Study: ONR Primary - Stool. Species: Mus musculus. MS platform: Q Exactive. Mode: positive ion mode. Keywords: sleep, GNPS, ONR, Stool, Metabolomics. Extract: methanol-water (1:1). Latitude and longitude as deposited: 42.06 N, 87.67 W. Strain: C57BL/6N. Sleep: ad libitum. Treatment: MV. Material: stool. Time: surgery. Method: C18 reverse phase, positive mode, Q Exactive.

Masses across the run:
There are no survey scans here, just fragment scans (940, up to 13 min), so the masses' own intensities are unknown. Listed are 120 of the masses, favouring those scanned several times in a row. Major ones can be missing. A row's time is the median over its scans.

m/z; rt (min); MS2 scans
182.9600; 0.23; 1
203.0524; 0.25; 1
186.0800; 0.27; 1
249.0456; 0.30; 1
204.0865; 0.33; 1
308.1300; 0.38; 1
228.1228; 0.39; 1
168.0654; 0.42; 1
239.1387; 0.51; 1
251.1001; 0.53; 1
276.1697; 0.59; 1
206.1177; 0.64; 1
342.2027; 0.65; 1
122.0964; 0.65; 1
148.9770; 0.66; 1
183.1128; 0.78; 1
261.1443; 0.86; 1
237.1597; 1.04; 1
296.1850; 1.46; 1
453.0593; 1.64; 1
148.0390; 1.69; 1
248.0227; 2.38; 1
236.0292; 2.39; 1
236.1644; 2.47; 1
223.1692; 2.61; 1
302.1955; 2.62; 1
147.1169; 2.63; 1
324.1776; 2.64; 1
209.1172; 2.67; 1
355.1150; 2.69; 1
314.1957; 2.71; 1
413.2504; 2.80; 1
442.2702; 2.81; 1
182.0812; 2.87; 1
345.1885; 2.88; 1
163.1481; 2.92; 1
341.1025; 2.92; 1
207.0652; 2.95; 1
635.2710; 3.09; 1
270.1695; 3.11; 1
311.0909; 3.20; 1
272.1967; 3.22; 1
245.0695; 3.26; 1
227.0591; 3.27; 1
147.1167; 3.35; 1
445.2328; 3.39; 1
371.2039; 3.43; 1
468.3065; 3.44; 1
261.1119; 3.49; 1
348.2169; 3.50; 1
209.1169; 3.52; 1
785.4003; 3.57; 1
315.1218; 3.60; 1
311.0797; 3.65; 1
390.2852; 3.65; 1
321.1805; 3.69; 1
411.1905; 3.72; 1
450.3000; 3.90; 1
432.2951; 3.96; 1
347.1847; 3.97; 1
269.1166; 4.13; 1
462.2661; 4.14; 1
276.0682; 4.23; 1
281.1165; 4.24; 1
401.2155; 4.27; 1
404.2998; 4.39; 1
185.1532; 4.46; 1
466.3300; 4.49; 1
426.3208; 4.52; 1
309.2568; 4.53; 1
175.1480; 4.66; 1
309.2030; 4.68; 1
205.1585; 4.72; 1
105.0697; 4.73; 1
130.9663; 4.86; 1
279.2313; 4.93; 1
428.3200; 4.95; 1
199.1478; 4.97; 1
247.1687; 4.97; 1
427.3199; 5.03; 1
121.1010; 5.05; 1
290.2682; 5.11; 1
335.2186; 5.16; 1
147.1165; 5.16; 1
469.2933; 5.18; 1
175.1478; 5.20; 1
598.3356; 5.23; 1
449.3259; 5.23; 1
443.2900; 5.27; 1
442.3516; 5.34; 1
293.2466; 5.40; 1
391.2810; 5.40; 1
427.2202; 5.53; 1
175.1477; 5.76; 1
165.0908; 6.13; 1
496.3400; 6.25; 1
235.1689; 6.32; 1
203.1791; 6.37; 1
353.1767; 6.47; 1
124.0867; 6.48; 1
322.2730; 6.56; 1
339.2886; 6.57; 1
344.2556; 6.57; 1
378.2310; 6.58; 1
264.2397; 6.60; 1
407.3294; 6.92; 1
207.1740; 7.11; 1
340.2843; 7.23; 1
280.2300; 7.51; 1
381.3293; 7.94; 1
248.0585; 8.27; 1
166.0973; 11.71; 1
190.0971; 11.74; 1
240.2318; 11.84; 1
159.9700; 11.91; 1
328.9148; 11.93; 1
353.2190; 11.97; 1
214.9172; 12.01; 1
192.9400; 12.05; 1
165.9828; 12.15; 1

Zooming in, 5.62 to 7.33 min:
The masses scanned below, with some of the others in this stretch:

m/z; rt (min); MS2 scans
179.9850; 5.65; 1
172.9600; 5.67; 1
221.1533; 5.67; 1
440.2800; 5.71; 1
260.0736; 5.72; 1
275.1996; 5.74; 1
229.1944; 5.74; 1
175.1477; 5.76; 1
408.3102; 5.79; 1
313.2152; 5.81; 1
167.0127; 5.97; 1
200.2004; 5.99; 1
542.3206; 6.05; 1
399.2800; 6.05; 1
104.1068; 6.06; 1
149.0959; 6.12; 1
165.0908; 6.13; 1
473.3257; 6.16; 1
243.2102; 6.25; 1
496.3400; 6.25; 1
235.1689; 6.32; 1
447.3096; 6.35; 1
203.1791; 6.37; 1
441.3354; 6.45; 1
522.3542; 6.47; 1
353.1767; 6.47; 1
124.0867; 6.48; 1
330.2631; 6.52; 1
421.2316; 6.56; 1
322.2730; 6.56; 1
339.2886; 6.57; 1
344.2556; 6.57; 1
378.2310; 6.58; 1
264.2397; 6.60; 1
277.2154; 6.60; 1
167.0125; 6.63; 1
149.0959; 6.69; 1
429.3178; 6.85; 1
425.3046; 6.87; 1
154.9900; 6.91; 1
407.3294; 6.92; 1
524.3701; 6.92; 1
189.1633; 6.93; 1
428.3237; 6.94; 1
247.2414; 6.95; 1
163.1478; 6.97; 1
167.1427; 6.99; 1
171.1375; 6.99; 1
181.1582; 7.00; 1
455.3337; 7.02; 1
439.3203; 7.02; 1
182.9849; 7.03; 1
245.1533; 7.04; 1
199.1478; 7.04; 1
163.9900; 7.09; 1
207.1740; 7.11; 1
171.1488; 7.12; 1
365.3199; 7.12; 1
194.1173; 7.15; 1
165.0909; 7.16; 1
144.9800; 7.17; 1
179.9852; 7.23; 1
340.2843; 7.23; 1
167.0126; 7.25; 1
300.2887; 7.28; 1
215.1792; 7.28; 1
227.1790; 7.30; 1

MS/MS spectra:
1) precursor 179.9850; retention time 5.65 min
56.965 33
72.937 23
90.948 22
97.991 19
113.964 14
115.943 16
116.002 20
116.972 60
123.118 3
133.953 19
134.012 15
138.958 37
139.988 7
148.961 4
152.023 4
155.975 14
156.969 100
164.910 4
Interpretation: Likely iron adduct ion: FeC5H6N3O+. Estimated probability 0.94.

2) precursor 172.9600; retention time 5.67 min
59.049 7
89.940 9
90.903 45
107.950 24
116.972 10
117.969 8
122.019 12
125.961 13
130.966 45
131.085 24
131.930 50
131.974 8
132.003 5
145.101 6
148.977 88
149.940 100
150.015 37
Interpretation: Reads as inorganic or metal-containing ion. Estimated probability 0.80.

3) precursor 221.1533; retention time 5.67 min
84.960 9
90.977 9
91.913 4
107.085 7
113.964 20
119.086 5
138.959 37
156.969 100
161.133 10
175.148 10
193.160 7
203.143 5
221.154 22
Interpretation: Best ion formula, uncertain: C14H21O2+. Much of the strong signal is not assigned to this ion.

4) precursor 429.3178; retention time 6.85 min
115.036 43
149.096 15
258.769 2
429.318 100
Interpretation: Best ion formula, uncertain: C22H46NaO6+. Estimated probability 0.79.
Peaks:
  115.036 C3H8NaO3+
  149.096 C10H13O+
  429.318 C22H46NaO6+ precursor

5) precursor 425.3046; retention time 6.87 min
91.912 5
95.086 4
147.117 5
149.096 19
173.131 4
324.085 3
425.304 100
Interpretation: Best ion formula, uncertain: C28H41O3+. This scan alone may not settle the call. Estimated probability 0.83.
Candidates for C28H40O3 [M+H]+, with the chance of each:
  0.06 CC1(C(=O)O)CCC2(C)CCC3(C)C(=CCC4C5(C)CCC(=O)C=C5CCC43C)C2C1
  0.04 Childinasterone A, CC(C)C(C)C=CC(C)C1CCC(=O)C1(C)CCC1C(=O)C=CC2=CC(=O)CCC21C
  0.03 CC1(C)CCC2(C(=O)O)CCC3(C)C(=CCC4C5(C)CCC(=O)C=C5CCC43C)C2C1
  0.87 none of these
Peaks:
  95.086 C7H11+
  147.117 C11H15+
  149.096 C10H13O+
  173.131 C13H17+
  425.304 C28H41O3+ precursor

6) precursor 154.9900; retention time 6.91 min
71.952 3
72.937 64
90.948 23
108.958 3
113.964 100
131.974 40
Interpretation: Reads as inorganic or metal-containing ion. Estimated probability 0.80.

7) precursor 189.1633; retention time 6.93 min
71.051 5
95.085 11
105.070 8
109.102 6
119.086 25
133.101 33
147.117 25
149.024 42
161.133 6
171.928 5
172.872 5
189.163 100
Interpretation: Composition C14H21+; not identified further. Estimated probability 1.00.
Candidates for C14H22O [M+H-H2O]+, with the chance of each:
  0.09 C=C(C)C1CCC2(C)CCC(O)C=C2C1
  0.03 CC1=CC2(C=CC(C)O2)C(C(C)C)CC1
  0.03 7,7-dimethyl-6-methylidenetricyclo[6.2.1.01,5]undecan-3-ol, C=C1C2CC(O)CC23CCC(C3)C1(C)C
  0.85 none of these
Peaks:
  95.085 C7H11+ (loss of C7H10)
  105.070 C8H9+ (loss of C6H12)
  109.102 C8H13+ (loss of C6H8)
  119.086 C9H11+ (loss of C5H10)
  133.101 C10H13+ (loss of C4H8)
  147.117 C11H15+ (loss of C3H6)
  161.133 C12H17+ (loss of C2H4)
  189.163 C14H21+ precursor

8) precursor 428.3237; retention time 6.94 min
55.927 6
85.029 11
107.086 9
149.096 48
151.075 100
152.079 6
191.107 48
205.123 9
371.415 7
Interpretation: Best ion formula, uncertain: C28H43O3+. What was isolated is the M+1 isotope of that ion. Estimated probability 0.89.

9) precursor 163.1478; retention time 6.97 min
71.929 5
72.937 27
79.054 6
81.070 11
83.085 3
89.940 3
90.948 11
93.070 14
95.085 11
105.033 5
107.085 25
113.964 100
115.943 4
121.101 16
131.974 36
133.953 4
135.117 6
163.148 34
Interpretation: Composition C12H19+; not identified further. This scan alone may not settle the call. Much of the strong signal is not assigned to this ion.

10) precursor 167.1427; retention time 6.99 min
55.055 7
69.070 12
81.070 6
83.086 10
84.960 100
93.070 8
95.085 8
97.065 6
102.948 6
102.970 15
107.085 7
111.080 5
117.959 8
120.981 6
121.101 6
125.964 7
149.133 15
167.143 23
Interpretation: Composition C11H19O+; not identified further. Much of the strong signal is not assigned to this ion.

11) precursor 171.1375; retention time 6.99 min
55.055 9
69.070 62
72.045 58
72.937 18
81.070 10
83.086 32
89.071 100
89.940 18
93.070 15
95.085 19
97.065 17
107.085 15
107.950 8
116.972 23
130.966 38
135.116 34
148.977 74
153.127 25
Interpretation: C10H19O2+; most likely C10H18O2 as [M+H]+. No structure assigned.

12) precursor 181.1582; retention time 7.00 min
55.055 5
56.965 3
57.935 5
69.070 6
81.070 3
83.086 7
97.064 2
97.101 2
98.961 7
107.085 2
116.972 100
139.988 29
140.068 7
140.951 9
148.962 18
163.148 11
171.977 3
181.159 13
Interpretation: Composition C12H21O+; not identified further. Much of the strong signal is not assigned to this ion.

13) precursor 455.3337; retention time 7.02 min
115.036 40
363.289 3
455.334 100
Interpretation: C24H48NaO6+; most likely C24H48O6 as [M+Na]+. No structure assigned. Estimated probability 1.00.
Peaks:
  115.036 C3H8NaO3+
  363.289 C23H39O3+
  455.334 C24H48NaO6+ precursor

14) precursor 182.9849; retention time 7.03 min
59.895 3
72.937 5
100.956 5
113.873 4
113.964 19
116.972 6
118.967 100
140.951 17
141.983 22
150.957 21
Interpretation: Reads as inorganic or metal-containing ion. Estimated probability 0.80.

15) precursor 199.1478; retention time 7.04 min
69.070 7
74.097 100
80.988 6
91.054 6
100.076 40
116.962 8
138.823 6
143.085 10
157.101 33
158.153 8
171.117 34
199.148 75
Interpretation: Best ion formula, uncertain: C15H19+.

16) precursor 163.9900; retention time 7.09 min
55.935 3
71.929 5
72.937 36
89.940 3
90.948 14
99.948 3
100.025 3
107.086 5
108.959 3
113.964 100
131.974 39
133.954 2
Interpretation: Reads as inorganic or metal-containing ion. Estimated probability 0.80.

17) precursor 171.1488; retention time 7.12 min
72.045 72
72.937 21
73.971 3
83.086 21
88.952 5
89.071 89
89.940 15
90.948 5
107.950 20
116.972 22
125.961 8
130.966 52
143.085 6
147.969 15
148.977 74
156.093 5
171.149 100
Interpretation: Tentatively 3-Cyclohexyl-1,1-dimethylurea, CN(C)C(=O)NC1CCCCC1 (C9H18N2O, [M+H]+).

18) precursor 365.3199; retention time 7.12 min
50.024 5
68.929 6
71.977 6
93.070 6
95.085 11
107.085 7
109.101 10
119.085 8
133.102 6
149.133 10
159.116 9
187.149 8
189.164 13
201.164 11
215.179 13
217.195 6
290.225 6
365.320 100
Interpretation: Best ion formula, uncertain: C27H41+. Estimated probability 0.65.
Candidates for C27H40 [M+H]+, with the chance of each:
  0.19 CCC=C=C(C)C1CCC2C3CC=C4CC=C(C)CCC4(C)C3CCC12C
  0.06 CC1C2C3CC4C5(C)CC36C3(C)C(CC53)C3C(C)C(C)(C3C)C6(C)C1C24C
  0.75 none of these
Peaks:
  93.070 C7H9+
  95.085 C7H11+
  107.085 C8H11+
  109.101 C8H13+
  119.085 C9H11+
  133.102 C10H13+
  149.133 C11H17+
  159.116 C12H15+
  189.164 C14H21+
  201.164 C15H21+
  215.179 C16H23+
  217.195 C16H25+
  365.320 C27H41+ precursor

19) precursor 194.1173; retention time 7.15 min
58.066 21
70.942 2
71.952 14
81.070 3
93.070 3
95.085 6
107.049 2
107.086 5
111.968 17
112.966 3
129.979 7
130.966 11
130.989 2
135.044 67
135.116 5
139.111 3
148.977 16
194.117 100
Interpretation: Tentatively (4-carboxyphenyl)methyl-trimethylazanium, C[N+](C)(C)Cc1ccc(C(=O)O)cc1 (C11H16NO2, [M]+). Estimated probability 0.51.
Candidates for C11H16NO2 [M]+, with the chance of each:
  0.51 (4-carboxyphenyl)methyl-trimethylazanium, C[N+](C)(C)Cc1ccc(C(=O)O)cc1
  0.49 none of these
Peaks:
  58.066 C3H8N+
  81.070 C6H9+
  93.070 C7H9+
  95.085 C7H11+ (loss of C4H5NO2)
  107.086 C8H11+ (loss of C3H5NO2)
  135.044 C8H7O2+ (loss of C3H9N)
  135.116 C10H15+ (loss of CHNO2)
  139.111 C9H15O+ (loss of C2HNO)
  194.117 C11H16NO2+ precursor

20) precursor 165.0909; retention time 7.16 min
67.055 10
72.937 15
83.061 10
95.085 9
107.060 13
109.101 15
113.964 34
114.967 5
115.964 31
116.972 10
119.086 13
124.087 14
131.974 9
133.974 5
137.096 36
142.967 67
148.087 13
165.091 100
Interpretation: Composition C10H13O2+; not identified further.

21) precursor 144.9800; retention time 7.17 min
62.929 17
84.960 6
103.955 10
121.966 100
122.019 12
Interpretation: Reads as inorganic or metal-containing ion. Estimated probability 0.80.

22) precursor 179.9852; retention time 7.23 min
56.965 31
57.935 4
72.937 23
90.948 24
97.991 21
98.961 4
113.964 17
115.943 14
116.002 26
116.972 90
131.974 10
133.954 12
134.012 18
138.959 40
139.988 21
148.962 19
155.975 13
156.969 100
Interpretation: Likely iron adduct ion: FeC5H6N3O+. Estimated probability 0.94.

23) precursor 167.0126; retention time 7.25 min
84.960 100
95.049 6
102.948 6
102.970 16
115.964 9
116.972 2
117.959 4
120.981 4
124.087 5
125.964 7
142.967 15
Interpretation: Reads as inorganic or metal-containing ion. Estimated probability 0.80.

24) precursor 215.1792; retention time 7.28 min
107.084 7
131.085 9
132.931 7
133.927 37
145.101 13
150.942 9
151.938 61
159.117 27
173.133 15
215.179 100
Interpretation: Composition C16H23+; not identified further. This scan alone may not settle the call.

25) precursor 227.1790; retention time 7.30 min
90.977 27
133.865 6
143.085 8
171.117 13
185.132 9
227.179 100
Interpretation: Best ion formula, uncertain: C17H23+.

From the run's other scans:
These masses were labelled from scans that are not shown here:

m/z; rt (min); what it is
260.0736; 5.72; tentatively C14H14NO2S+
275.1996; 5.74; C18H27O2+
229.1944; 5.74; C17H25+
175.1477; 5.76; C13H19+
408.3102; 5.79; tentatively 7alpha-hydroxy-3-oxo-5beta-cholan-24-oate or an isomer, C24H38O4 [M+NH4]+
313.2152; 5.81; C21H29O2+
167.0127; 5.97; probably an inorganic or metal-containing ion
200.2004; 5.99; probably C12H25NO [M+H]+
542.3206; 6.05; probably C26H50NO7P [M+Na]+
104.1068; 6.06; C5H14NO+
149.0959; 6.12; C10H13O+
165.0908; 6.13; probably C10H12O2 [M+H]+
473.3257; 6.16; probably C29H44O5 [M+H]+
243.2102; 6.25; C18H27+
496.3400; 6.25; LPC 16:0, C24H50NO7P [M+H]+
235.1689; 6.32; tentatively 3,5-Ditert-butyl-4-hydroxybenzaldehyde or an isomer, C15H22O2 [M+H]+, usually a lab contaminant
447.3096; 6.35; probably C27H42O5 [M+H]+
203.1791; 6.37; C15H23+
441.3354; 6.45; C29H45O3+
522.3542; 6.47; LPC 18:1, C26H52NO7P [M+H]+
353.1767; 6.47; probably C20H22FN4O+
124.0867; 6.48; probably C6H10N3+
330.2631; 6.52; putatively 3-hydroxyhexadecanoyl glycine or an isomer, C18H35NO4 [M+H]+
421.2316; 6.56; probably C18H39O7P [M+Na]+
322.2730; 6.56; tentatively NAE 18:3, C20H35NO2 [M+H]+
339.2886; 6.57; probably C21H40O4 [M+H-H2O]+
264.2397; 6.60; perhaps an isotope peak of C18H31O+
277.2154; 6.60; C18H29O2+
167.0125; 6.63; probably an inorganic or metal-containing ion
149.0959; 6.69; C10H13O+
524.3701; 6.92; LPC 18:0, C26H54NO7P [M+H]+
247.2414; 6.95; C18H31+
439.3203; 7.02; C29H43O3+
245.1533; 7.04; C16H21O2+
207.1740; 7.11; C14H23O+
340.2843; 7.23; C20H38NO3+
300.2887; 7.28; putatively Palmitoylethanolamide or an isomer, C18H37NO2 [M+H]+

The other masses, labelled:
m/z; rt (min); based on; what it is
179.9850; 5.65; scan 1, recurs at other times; probably an iron adduct ion (perhaps background, or a peak's tail)
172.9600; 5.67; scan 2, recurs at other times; probably an inorganic or metal-containing ion (perhaps background, or a peak's tail)
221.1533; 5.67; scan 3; tentatively C14H21O2+ (the spectrum may be mixed)
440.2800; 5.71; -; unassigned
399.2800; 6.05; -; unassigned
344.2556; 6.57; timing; probably [M+Na]+ of the molecule that gives 322.2730 (tentatively NAE 18:3)
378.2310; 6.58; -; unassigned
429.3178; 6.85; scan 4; tentatively C22H46NaO6+
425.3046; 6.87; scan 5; tentatively C28H41O3+
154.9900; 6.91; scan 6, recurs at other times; probably an inorganic or metal-containing ion (perhaps background, or a peak's tail)
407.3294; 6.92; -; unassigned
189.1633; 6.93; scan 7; C14H21+
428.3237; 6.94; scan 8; perhaps an isotope peak of C28H43O3+
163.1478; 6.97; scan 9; probably C12H19+ (the spectrum may be mixed)
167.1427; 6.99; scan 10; probably C11H19O+ (the spectrum may be mixed)
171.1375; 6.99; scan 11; probably C10H18O2 [M+H]+
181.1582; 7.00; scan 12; probably C12H21O+ (the spectrum may be mixed)
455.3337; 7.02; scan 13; probably C24H48O6 [M+Na]+
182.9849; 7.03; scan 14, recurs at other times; probably an inorganic or metal-containing ion (perhaps background, or a peak's tail)
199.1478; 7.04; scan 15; tentatively C15H19+
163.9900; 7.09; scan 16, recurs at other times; probably an inorganic or metal-containing ion (perhaps background, or a peak's tail)
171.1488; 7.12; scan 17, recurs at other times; tentatively 3-Cyclohexyl-1,1-dimethylurea, C9H18N2O [M+H]+ (perhaps background, or a peak's tail)
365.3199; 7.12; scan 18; tentatively C27H41+
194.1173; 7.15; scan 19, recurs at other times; tentatively (4-carboxyphenyl)methyl-trimethylazanium, C11H16NO2 [M]+, usually a lab contaminant (perhaps background, or a peak's tail)
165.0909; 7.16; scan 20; probably C10H13O2+
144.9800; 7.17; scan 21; probably an inorganic or metal-containing ion
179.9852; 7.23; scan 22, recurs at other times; probably an iron adduct ion (perhaps background, or a peak's tail)
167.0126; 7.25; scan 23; probably an inorganic or metal-containing ion
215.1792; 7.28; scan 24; probably C16H23+
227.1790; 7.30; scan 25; tentatively C17H23+

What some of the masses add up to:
- At 6.56 min, 2 masses probably come from one molecule, tentatively NAE 18:3 (C20H35NO2): 322.2730 [M+H]+ and 344.2556 [M+Na]+.